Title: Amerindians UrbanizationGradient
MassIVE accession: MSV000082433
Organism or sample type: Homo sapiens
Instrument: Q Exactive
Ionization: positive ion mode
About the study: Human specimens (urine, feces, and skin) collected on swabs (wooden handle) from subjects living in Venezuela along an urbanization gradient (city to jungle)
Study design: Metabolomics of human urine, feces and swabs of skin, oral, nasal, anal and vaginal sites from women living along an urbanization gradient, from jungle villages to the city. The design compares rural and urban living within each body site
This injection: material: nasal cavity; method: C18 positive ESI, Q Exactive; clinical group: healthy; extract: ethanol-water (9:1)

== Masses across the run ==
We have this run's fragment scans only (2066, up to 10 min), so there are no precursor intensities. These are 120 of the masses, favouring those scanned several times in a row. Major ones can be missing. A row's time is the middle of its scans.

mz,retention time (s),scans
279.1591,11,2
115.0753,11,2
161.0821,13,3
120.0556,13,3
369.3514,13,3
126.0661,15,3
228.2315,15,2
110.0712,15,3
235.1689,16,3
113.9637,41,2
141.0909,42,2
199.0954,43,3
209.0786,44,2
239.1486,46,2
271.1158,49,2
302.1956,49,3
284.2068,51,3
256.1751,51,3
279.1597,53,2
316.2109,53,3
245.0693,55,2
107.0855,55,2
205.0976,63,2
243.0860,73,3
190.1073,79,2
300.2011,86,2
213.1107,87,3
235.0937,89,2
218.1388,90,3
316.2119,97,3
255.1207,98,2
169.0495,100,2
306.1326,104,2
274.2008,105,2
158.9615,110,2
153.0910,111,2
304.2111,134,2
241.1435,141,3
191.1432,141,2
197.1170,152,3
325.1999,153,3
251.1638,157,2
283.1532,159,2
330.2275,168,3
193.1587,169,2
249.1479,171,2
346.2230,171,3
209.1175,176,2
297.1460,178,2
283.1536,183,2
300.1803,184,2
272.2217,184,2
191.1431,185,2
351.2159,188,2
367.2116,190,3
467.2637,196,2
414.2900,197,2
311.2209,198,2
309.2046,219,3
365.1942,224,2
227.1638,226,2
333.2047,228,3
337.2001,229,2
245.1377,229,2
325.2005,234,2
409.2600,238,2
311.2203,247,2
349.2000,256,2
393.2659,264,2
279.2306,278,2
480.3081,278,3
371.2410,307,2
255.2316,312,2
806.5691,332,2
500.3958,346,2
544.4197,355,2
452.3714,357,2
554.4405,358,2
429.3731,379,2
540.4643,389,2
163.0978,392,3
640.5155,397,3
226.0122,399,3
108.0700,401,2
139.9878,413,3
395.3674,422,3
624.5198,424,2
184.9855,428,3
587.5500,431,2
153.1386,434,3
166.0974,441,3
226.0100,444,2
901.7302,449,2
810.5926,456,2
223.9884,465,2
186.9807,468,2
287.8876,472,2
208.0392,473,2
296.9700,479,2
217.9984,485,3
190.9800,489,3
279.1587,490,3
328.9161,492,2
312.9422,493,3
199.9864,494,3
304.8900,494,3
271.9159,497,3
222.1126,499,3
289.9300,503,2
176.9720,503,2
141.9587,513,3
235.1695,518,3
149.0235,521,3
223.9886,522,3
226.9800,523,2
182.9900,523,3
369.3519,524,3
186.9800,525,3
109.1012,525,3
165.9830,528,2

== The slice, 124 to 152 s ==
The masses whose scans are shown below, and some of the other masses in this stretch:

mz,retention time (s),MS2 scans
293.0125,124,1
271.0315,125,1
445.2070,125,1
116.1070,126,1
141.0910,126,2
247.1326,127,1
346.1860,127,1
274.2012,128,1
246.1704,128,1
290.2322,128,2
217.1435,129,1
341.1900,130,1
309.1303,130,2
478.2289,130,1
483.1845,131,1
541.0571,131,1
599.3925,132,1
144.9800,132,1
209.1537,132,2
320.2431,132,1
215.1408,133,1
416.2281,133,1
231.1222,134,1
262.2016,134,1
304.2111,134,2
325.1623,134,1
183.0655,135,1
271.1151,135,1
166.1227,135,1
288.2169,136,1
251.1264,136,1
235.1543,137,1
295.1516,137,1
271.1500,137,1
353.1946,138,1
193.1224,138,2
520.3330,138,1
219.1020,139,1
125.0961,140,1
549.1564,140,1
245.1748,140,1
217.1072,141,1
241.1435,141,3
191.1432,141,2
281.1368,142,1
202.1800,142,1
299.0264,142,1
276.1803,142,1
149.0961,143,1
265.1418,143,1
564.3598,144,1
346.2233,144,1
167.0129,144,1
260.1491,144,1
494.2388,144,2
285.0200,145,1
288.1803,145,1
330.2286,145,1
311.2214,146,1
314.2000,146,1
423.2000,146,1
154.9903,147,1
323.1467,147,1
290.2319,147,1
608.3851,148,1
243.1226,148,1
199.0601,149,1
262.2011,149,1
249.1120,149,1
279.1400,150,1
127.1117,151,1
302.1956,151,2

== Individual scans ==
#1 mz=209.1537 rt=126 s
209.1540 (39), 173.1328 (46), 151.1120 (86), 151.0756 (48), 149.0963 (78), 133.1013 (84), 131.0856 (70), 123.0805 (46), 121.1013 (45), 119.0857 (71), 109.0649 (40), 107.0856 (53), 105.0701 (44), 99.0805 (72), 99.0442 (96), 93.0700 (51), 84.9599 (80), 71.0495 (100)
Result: Likely formula C13H20O2 ([M+H]+, ion C13H21O2+).
Peak assignments: 71.0495: C4H7O+ | 93.0700: C7H9+ | 99.0442: C5H7O2+ | 99.0805: C6H11O+ | 105.0701: C8H9+ | 107.0856: C8H11+ | 109.0649: C7H9O+ | 119.0857: C9H11+ (C4H10O2 lost) | 131.0856: C10H11+ | 149.0963: C10H13O+ (C3H8O lost) | 151.0756: C9H11O2+ (C4H10 lost) | 151.1120: C10H15O+ (C3H6O lost) | 173.1328: C13H17+ (2 H2O lost) | 209.1540: precursor
Chance of each structure for C13H20O2 [M+H]+: CC(=O)C=CC12OC1(C)CCCC2(C)C (9%) | 3,5,5-trimethyl-4-(3-oxobutyl)cyclohex-2-en-1-one, CC(=O)CCC1C(C)=CC(=O)CC1(C)C (9%) | other (82%)

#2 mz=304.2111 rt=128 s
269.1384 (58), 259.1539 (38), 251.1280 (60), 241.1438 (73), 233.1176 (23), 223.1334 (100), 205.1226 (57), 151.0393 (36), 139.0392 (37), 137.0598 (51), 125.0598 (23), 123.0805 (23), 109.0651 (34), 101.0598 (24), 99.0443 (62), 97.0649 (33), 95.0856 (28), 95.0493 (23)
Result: Ion formula probably C15H30NO5+. A better scan would help confirm this.
Peak assignments: 95.0493: C6H7O+ | 95.0856: C7H11+ | 97.0649: C6H9O+ | 99.0443: C5H7O2+ | 101.0598: C5H9O2+ | 109.0651: C7H9O+ | 125.0598: C7H9O2+ | 137.0598: C8H9O2+ | 139.0392: C7H7O3+ | 151.0393: C8H7O3+ | 205.1226: C13H17O2+ | 223.1334: C13H19O3+ | 241.1438: C13H21O4+ | 259.1539: C13H23O5+ (C2H7N lost)

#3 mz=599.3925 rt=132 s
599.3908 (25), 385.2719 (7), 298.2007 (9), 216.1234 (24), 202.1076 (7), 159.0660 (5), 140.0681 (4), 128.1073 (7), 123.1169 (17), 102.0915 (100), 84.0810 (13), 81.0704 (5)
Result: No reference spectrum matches. Tentative formulas, best first: C31H55N2O9+, score 0.09. Fragments with one fitting formula: 123.1169 C9H15+, 84.0810 C5H10N+, 81.0704 C6H9+.

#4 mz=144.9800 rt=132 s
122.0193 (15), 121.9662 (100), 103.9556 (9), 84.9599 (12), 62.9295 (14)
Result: Reads as inorganic or metal-containing ion.

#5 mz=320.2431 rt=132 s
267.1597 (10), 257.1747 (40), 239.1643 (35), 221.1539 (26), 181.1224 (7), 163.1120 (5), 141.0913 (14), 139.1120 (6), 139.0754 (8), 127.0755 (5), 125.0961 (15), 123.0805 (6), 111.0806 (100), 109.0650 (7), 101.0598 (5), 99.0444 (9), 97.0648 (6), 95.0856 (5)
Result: Likely formula C16H30O5 ([M+NH4]+, ion C16H34NO5+).
Peak assignments: 95.0856: C7H11+ | 97.0648: C6H9O+ | 99.0444: C5H7O2+ | 101.0598: C5H9O2+ | 109.0650: C7H9O+ | 111.0806: C7H11O+ | 127.0755: C7H11O2+ | 139.0754: C8H11O2+ | 139.1120: C9H15O+ | 141.0913: C8H13O2+ | 163.1120: C11H15O+ | 221.1539: C14H21O2+ | 239.1643: C14H23O3+ | 257.1747: C14H25O4+

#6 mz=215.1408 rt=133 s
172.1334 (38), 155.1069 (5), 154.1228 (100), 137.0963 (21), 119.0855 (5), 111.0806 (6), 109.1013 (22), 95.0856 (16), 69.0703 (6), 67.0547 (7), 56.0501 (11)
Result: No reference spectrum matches. No confident formula. Fragments with one fitting formula: 109.1013 C8H13+, 95.0856 C7H11+, 69.0703 C5H9+, 67.0547 C5H7+, 56.0501 C3H6N+.

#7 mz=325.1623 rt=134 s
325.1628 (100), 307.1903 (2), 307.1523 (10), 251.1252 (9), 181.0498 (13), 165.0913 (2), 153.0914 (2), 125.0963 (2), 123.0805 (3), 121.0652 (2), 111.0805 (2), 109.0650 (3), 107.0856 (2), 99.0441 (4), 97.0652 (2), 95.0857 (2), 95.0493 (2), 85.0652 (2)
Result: Likely formula C15H26O6 ([M+Na]+, ion C15H26NaO6+).
Peak assignments: 85.0652: C5H9O+ | 95.0493: C6H7O+ | 95.0857: C7H11+ | 97.0652: C6H9O+ | 99.0441: C5H7O2+ | 107.0856: C8H11+ | 109.0650: C7H9O+ | 111.0805: C7H11O+ | 121.0652: C8H9O+ | 153.0914: C9H13O2+ | 165.0913: C10H13O2+ | 251.1252: C12H20NaO4+ (C3H6O2 lost) | 307.1523: C15H24NaO5+ (H2O lost) | 325.1628: precursor

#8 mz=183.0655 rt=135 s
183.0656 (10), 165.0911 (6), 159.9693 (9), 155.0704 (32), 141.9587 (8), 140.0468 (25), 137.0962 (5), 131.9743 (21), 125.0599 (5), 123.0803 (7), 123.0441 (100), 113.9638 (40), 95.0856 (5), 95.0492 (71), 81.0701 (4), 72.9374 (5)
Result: Likely Syringaldehyde, COc1cc(C=O)cc(OC)c1O (C9H10O4, [M+H]+).
Peak assignments: 81.0701: C6H9+ | 95.0492: C6H7O+ (C3H4O3 lost) | 95.0856: C7H11+ (C2O4 lost) | 123.0441: C7H7O2+ (C2H4O2 lost) | 125.0599: C7H9O2+ (C2H2O2 lost) | 140.0468: C7H8O3+• | 155.0704: C8H11O3+ (CO lost) | 183.0656: precursor
Chance of each structure for C9H10O4 [M+H]+: Syringaldehyde, COc1cc(C=O)cc(OC)c1O (77%) | other (23%)

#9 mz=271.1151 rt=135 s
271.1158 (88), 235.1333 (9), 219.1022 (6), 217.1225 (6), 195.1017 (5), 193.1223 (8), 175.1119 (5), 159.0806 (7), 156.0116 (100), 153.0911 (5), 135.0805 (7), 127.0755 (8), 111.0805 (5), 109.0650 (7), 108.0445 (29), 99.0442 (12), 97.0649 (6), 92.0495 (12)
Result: Ion formula C11H20NaO6+; adduct and structure open. This ion alone may not settle the call. Some main peaks are unassigned, so the spectrum may be mixed.

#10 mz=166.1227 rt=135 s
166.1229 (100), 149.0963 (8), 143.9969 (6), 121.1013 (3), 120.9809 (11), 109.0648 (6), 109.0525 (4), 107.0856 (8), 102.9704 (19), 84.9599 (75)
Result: Ion formula C10H16NO+; adduct and structure open. Some main peaks are unassigned, so the spectrum may be mixed.

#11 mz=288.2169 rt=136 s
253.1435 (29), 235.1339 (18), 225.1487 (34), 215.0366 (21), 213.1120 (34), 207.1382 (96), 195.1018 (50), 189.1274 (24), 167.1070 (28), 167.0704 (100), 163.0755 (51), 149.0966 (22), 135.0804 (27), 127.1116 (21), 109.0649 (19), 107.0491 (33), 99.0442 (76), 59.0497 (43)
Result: Likely formula C15H26O4 ([M+NH4]+, ion C15H30NO4+). A better scan would help confirm this.
Peak assignments: 59.0497: C3H7O+ | 99.0442: C5H7O2+ | 107.0491: C7H7O+ | 109.0649: C7H9O+ | 127.1116: C8H15O+ | 135.0804: C9H11O+ | 149.0966: C10H13O+ | 189.1274: C13H17O+ | 207.1382: C13H19O2+ | 225.1487: C13H21O3+

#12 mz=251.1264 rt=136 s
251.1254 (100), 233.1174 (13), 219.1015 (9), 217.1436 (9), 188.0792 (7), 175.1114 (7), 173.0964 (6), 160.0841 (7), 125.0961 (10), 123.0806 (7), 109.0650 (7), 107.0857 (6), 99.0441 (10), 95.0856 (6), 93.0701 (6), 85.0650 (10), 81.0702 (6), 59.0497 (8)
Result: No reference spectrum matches. Tentative formulas, best first: C14H19O4+, score 0.83. The first would be C14H18O4 as [M+H]+. Under C14H19O4+: fragment formulas: 233.1174 C14H17O3+, 219.1015 C13H15O3+, 175.1114 C12H15O+, 173.0964 C12H13O+, 109.0650 C7H9O+, 107.0857 C8H11+, 99.0441 C5H7O2+, 95.0856 C7H11+, 93.0701 C7H9+, 85.0650 C5H9O+, 81.0702 C6H9+, 59.0497 C3H7O+. Mass differences fit CH4O to 219.1015.

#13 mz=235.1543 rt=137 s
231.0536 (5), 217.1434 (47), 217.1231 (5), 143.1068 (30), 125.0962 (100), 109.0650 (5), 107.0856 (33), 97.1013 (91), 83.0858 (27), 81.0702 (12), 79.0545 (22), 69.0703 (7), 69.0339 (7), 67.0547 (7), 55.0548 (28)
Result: Tentatively the lipid MG 8:0;O (C11H22O5, [M+H]+).
Peak assignments: 55.0548: C4H7+ | 67.0547: C5H7+ | 69.0339: C4H5O+ | 69.0703: C5H9+ | 79.0545: C6H7+ | 81.0702: C6H9+ | 83.0858: C6H11+ | 97.1013: C7H13+ | 107.0856: C8H11+ | 109.0650: C7H9O+ | 143.1068: C8H15O2+ (C3H8O3 lost) | 217.1434: C11H21O4+ (H2O lost)

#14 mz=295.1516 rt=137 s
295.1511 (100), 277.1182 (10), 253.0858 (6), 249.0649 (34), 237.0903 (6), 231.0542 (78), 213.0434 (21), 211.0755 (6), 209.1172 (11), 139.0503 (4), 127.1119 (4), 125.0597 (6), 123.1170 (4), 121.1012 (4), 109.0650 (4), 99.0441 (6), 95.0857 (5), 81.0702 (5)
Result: Ion formula probably C14H24NaO5+. A better scan would help confirm this. Some main peaks are unassigned, so the spectrum may be mixed.

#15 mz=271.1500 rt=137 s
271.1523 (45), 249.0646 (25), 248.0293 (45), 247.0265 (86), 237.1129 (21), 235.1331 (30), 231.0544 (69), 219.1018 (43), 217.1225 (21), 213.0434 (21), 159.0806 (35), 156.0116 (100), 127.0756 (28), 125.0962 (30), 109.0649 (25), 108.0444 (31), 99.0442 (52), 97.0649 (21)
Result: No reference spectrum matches. No confident formula.

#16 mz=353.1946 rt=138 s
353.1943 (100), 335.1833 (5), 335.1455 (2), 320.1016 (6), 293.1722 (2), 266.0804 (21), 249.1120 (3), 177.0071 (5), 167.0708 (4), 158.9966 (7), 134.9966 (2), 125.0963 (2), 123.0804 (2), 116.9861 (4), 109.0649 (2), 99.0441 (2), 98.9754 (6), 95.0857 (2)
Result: Ion formula probably C17H30NaO6+. A better scan would help confirm this.

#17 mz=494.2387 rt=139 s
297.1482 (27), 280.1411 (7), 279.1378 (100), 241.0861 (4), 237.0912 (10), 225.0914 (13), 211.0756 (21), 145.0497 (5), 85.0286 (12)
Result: Likely formula C25H32O9 ([M+NH4]+, ion C25H36NO9+). Some main peaks are unassigned, so the spectrum may be mixed.

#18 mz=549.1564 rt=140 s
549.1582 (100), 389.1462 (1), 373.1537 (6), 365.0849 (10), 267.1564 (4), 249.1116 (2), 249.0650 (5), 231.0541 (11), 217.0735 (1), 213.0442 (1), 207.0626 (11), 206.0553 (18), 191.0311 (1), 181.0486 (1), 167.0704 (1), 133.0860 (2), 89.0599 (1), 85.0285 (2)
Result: Ion formula probably C24H30NaO13+. The call may need more than this one scan.
Peak assignments: 85.0285: C4H5O2+ | 89.0599: C4H9O2+ | 167.0704: C9H11O3+ | 191.0311: C8H8NaO4+ | 206.0553: C9H11NaO4+• | 207.0626: C9H12NaO4+ | 267.1564: C13H24NaO4+ | 389.1462: C17H25O10+ | 549.1582: precursor
Chance of each structure for C24H30O13 [M+Na]+: COc1cc(C(=O)OCC2OC(Oc3cc(OC)c(OC)c(OC)c3)C(O)C(O)C2O)cc(OC)c1O (10%) | other (90%)

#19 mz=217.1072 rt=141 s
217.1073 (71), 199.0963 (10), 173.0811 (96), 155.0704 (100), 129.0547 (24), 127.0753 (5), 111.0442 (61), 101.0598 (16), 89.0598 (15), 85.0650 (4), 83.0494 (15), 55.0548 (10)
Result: [M+H]+ of C10H16O5; best candidate, uncertain: Lactone G (AA-DEG), O=C1CCCCC(=O)OCCOCCO1.
Peak assignments: 55.0548: C4H7+ | 83.0494: C5H7O+ | 85.0650: C5H9O+ | 89.0598: C4H9O2+ | 101.0598: C5H9O2+ | 111.0442: C6H7O2+ | 127.0753: C7H11O2+ (C3H6O3 lost) | 129.0547: C6H9O3+ (C4H8O2 lost) | 155.0704: C8H11O3+ (C2H6O2 lost) | 173.0811: C8H13O4+ (C2H4O lost) | 199.0963: C10H15O4+ (H2O lost) | 217.1073: precursor
Chance of each structure for C10H16O5 [M+H]+: Lactone G (AA-DEG), O=C1CCCCC(=O)OCCOCCO1 (62%) | other (38%)

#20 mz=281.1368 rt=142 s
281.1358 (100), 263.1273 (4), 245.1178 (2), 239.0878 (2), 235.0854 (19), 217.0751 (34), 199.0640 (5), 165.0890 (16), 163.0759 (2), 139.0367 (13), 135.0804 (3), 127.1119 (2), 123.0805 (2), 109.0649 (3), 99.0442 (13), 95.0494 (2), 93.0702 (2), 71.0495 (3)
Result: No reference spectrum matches. No confident formula. Mass differences fit H2O to 263.1273. Fragments with one fitting formula: 93.0702 C7H9+.

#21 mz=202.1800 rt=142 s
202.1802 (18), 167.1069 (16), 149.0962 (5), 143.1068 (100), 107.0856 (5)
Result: Likely Hexanoylcholine, CCCCCC(=O)OCC[N+](C)(C)C (C11H24NO2, [M]+).
Peak assignments: 107.0856: C8H11+ | 143.1068: C8H15O2+ from *CCOC(=O)CCCCC | 202.1802: precursor
Chance of each structure for C11H24NO2 [M]+: Hexanoylcholine, CCCCCC(=O)OCC[N+](C)(C)C (72%) | other (28%)

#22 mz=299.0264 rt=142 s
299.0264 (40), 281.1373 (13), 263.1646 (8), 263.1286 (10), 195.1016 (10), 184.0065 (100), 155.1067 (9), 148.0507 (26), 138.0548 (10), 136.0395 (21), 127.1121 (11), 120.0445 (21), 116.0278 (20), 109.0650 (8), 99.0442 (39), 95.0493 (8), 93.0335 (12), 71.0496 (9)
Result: Likely formula C10H10N4O3S2 ([M+H]+, ion C10H11N4O3S2+).
Peak assignments: 71.0496: C4H7O+ | 93.0335: C6H5O+ | 95.0493: C6H7O+ | 99.0442: C5H7O2+ | 109.0650: C7H9O+ | 116.0278: C3H6N3S+ | 120.0445: C7H6NO+ | 136.0395: C7H6NO2+ | 138.0548: C7H8NO2+ | 148.0507: C7H6N3O+ | 184.0065: C7H6NO3S+ | 299.0264: precursor
Chance of each structure for C10H10N4O3S2 [M+H]+: Cc1nnc(NS(=O)(=O)c2ccc(NC=O)cc2)s1 (in silico) (15%) | other (85%)

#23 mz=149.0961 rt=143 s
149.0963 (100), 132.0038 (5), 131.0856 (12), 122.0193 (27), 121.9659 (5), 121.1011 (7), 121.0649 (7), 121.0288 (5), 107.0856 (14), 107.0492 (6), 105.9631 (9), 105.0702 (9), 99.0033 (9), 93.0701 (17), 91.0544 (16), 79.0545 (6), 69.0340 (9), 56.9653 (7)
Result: Ion formula C10H13O+; adduct and structure open.
Peak assignments: 69.0340: C4H5O+ (C6H8 lost) | 79.0545: C6H7+ (C4H6O lost) | 91.0544: C7H7+ (C3H6O lost) | 93.0701: C7H9+ (C3H4O lost) | 105.0702: C8H9+ (C2H4O lost) | 107.0492: C7H7O+ (C3H6 lost) | 107.0856: C8H11+ (C2H2O lost) | 121.0649: C8H9O+ (C2H4 lost) | 131.0856: C10H11+ (H2O lost) | 149.0963: precursor

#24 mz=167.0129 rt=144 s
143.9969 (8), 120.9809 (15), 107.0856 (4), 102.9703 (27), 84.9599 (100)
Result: Reads as inorganic or metal-containing ion.

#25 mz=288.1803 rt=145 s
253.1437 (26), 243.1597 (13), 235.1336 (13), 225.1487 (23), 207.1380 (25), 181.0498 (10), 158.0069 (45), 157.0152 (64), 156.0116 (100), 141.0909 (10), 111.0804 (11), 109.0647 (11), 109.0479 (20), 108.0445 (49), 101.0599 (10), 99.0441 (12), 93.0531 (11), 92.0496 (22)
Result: Ion formula C14H26NO5+; adduct and structure open. A better scan would help confirm this.

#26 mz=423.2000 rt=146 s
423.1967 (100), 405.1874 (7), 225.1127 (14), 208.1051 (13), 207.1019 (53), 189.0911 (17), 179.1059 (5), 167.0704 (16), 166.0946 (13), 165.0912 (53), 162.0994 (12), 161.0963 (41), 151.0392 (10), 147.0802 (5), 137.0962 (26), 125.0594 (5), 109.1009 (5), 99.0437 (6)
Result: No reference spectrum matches. Tentative formulas, best first: C17H31N2O10+, score 0.14. Fragments with one fitting formula: 109.1009 C8H13+.

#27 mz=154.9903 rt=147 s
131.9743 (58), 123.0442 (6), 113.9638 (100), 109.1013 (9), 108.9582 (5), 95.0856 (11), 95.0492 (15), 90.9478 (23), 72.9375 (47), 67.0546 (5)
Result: Reads as inorganic or metal-containing ion.

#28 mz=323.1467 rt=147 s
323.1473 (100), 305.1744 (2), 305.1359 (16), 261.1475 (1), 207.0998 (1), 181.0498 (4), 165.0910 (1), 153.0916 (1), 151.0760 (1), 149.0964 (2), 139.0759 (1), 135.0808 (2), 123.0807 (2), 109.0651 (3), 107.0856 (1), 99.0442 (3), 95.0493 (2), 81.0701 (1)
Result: Likely formula C15H24O6 ([M+Na]+, ion C15H24NaO6+).
Peak assignments: 81.0701: C6H9+ | 95.0493: C6H7O+ | 99.0442: C5H7O2+ | 107.0856: C8H11+ | 109.0651: C7H9O+ | 135.0808: C9H11O+ | 139.0759: C8H11O2+ | 149.0964: C10H13O+ | 151.0760: C9H11O2+ | 153.0916: C9H13O2+ | 165.0910: C10H13O2+ | 181.0498: C9H9O4+ | 207.0998: C10H16NaO3+ | 261.1475: C14H22NaO3+ (CH2O3 lost) | 305.1359: C15H22NaO5+ (H2O lost) | 323.1473: precursor

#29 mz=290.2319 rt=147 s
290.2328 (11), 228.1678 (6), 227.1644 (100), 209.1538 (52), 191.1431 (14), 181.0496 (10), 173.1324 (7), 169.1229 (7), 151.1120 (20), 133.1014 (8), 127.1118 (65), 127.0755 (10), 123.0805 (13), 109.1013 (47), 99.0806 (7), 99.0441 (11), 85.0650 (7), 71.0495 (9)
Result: Likely formula C15H28O4 ([M+NH4]+, ion C15H32NO4+).
Peak assignments: 71.0495: C4H7O+ | 85.0650: C5H9O+ | 99.0441: C5H7O2+ | 99.0806: C6H11O+ | 109.1013: C8H13+ | 127.0755: C7H11O2+ | 127.1118: C8H15O+ | 151.1120: C10H15O+ | 173.1324: C13H17+ | 191.1431: C13H19O+ | 209.1538: C13H21O2+ | 227.1644: C13H23O3+ | 290.2328: precursor

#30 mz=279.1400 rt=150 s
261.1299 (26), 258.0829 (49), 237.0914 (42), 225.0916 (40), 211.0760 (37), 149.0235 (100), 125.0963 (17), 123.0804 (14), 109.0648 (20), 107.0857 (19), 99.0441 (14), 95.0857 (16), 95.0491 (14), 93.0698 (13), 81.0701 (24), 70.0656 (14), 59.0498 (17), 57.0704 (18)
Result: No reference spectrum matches. No confident formula. Mass differences fit H2O to 261.1299. Fragments with one fitting formula: 107.0857 C8H11+, 95.0857 C7H11+, 93.0698 C7H9+, 81.0701 C6H9+, 70.0656 C4H8N+, 59.0498 C3H7O+, 57.0704 C4H9+.

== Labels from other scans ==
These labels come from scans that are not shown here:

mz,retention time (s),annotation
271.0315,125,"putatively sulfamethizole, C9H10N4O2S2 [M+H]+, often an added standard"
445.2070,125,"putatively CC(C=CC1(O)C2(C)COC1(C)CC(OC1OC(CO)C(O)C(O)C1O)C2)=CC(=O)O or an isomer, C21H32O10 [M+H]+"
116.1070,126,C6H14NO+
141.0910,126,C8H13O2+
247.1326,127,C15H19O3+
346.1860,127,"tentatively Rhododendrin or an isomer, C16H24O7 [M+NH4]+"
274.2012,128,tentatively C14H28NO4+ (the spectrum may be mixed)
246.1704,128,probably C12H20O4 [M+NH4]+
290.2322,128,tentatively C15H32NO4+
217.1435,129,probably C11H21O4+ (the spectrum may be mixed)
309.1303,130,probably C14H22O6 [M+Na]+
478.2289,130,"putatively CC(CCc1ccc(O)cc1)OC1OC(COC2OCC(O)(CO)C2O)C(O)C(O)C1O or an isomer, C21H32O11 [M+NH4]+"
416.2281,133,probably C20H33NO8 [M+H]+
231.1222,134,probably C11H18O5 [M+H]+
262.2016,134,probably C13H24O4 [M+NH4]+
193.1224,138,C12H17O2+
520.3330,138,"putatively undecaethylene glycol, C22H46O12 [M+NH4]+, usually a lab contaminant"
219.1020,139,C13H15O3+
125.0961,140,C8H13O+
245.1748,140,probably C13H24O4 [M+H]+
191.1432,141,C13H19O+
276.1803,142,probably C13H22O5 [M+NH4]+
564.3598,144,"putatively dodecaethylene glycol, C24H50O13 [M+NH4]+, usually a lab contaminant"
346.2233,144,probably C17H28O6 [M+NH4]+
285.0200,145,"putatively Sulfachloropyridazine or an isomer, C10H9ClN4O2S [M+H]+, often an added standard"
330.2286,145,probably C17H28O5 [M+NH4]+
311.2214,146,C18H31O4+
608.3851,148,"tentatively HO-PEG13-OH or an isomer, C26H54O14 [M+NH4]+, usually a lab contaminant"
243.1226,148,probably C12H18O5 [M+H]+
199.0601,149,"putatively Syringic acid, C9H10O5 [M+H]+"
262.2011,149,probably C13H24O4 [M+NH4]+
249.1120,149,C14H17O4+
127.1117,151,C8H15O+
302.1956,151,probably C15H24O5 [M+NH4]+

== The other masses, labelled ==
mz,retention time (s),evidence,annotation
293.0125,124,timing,"probably [M+Na]+ of the molecule that gives 271.0315 (putatively sulfamethizole), often an added standard"
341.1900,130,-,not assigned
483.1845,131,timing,probably [M+Na]+ of the molecule that gives 478.2289 (C21H32O11)
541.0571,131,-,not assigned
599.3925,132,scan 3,not assigned
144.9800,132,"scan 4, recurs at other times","probably an inorganic or metal-containing ion (perhaps background, or a peak's tail)"
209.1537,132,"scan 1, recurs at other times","probably C13H20O2 [M+H]+ (perhaps background, or a peak's tail)"
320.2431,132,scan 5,probably C16H30O5 [M+NH4]+
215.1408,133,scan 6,not assigned
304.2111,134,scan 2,tentatively C15H30NO5+
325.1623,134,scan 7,probably C15H26O6 [M+Na]+
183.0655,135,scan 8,"likely Syringaldehyde, C9H10O4 [M+H]+"
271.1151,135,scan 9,probably C11H20NaO6+ (the spectrum may be mixed)
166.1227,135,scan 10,probably C10H16NO+ (the spectrum may be mixed)
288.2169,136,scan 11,probably C15H26O4 [M+NH4]+
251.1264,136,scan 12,not assigned
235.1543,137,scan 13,"tentatively MG 8:0;O, C11H22O5 [M+H]+"
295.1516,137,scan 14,tentatively C14H24NaO5+ (the spectrum may be mixed)
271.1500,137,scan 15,not assigned
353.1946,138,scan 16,tentatively C17H30NaO6+
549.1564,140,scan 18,tentatively C24H30NaO13+
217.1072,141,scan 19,"tentatively Lactone G (AA-DEG), C10H16O5 [M+H]+, usually a lab contaminant"
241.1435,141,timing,probably [M+H-H2O]+ of the molecule that gives 276.1803 (C13H22O5)
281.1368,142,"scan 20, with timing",probably [M+Na]+ of the molecule that gives 276.1803 (C13H22O5)
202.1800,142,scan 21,"likely Hexanoylcholine, C11H24NO2 [M]+"
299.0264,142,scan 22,probably C10H10N4O3S2 [M+H]+
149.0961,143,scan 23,C10H13O+
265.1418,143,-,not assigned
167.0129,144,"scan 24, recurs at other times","probably an inorganic or metal-containing ion (perhaps background, or a peak's tail)"
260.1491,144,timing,probably [M+NH4]+ of the molecule that gives 243.1226 (C12H18O5)
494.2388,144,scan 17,probably C25H32O9 [M+NH4]+ (the spectrum may be mixed)
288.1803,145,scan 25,probably C14H26NO5+
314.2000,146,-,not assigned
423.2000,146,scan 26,not assigned
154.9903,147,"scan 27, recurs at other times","probably an inorganic or metal-containing ion (perhaps background, or a peak's tail)"
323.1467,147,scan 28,probably C15H24O6 [M+Na]+
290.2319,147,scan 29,probably C15H28O4 [M+NH4]+
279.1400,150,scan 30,not assigned

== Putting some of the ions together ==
- At 125 s, 2 masses probably come from one molecule, putatively sulfamethizole (C9H10N4O2S2), often an added standard: 271.0315 [M+H]+ and 293.0125 [M+Na]+.
- At 130 s, 2 masses probably come from one molecule, putatively CC(CCc1ccc(O)cc1)OC1OC(COC2OCC(O)(CO)C2O)C(O)C(O)C1O or an isomer (C21H32O11): 478.2289 [M+NH4]+ and 483.1845 [M+Na]+.
- At 142 s, 3 masses probably come from one molecule, C13H22O5: 276.1803 [M+NH4]+, 281.1368 [M+Na]+ and 241.1435 [M+H-H2O]+.
- At 148 s, 2 masses probably come from one molecule, C12H18O5: 243.1226 [M+H]+ and 260.1491 [M+NH4]+.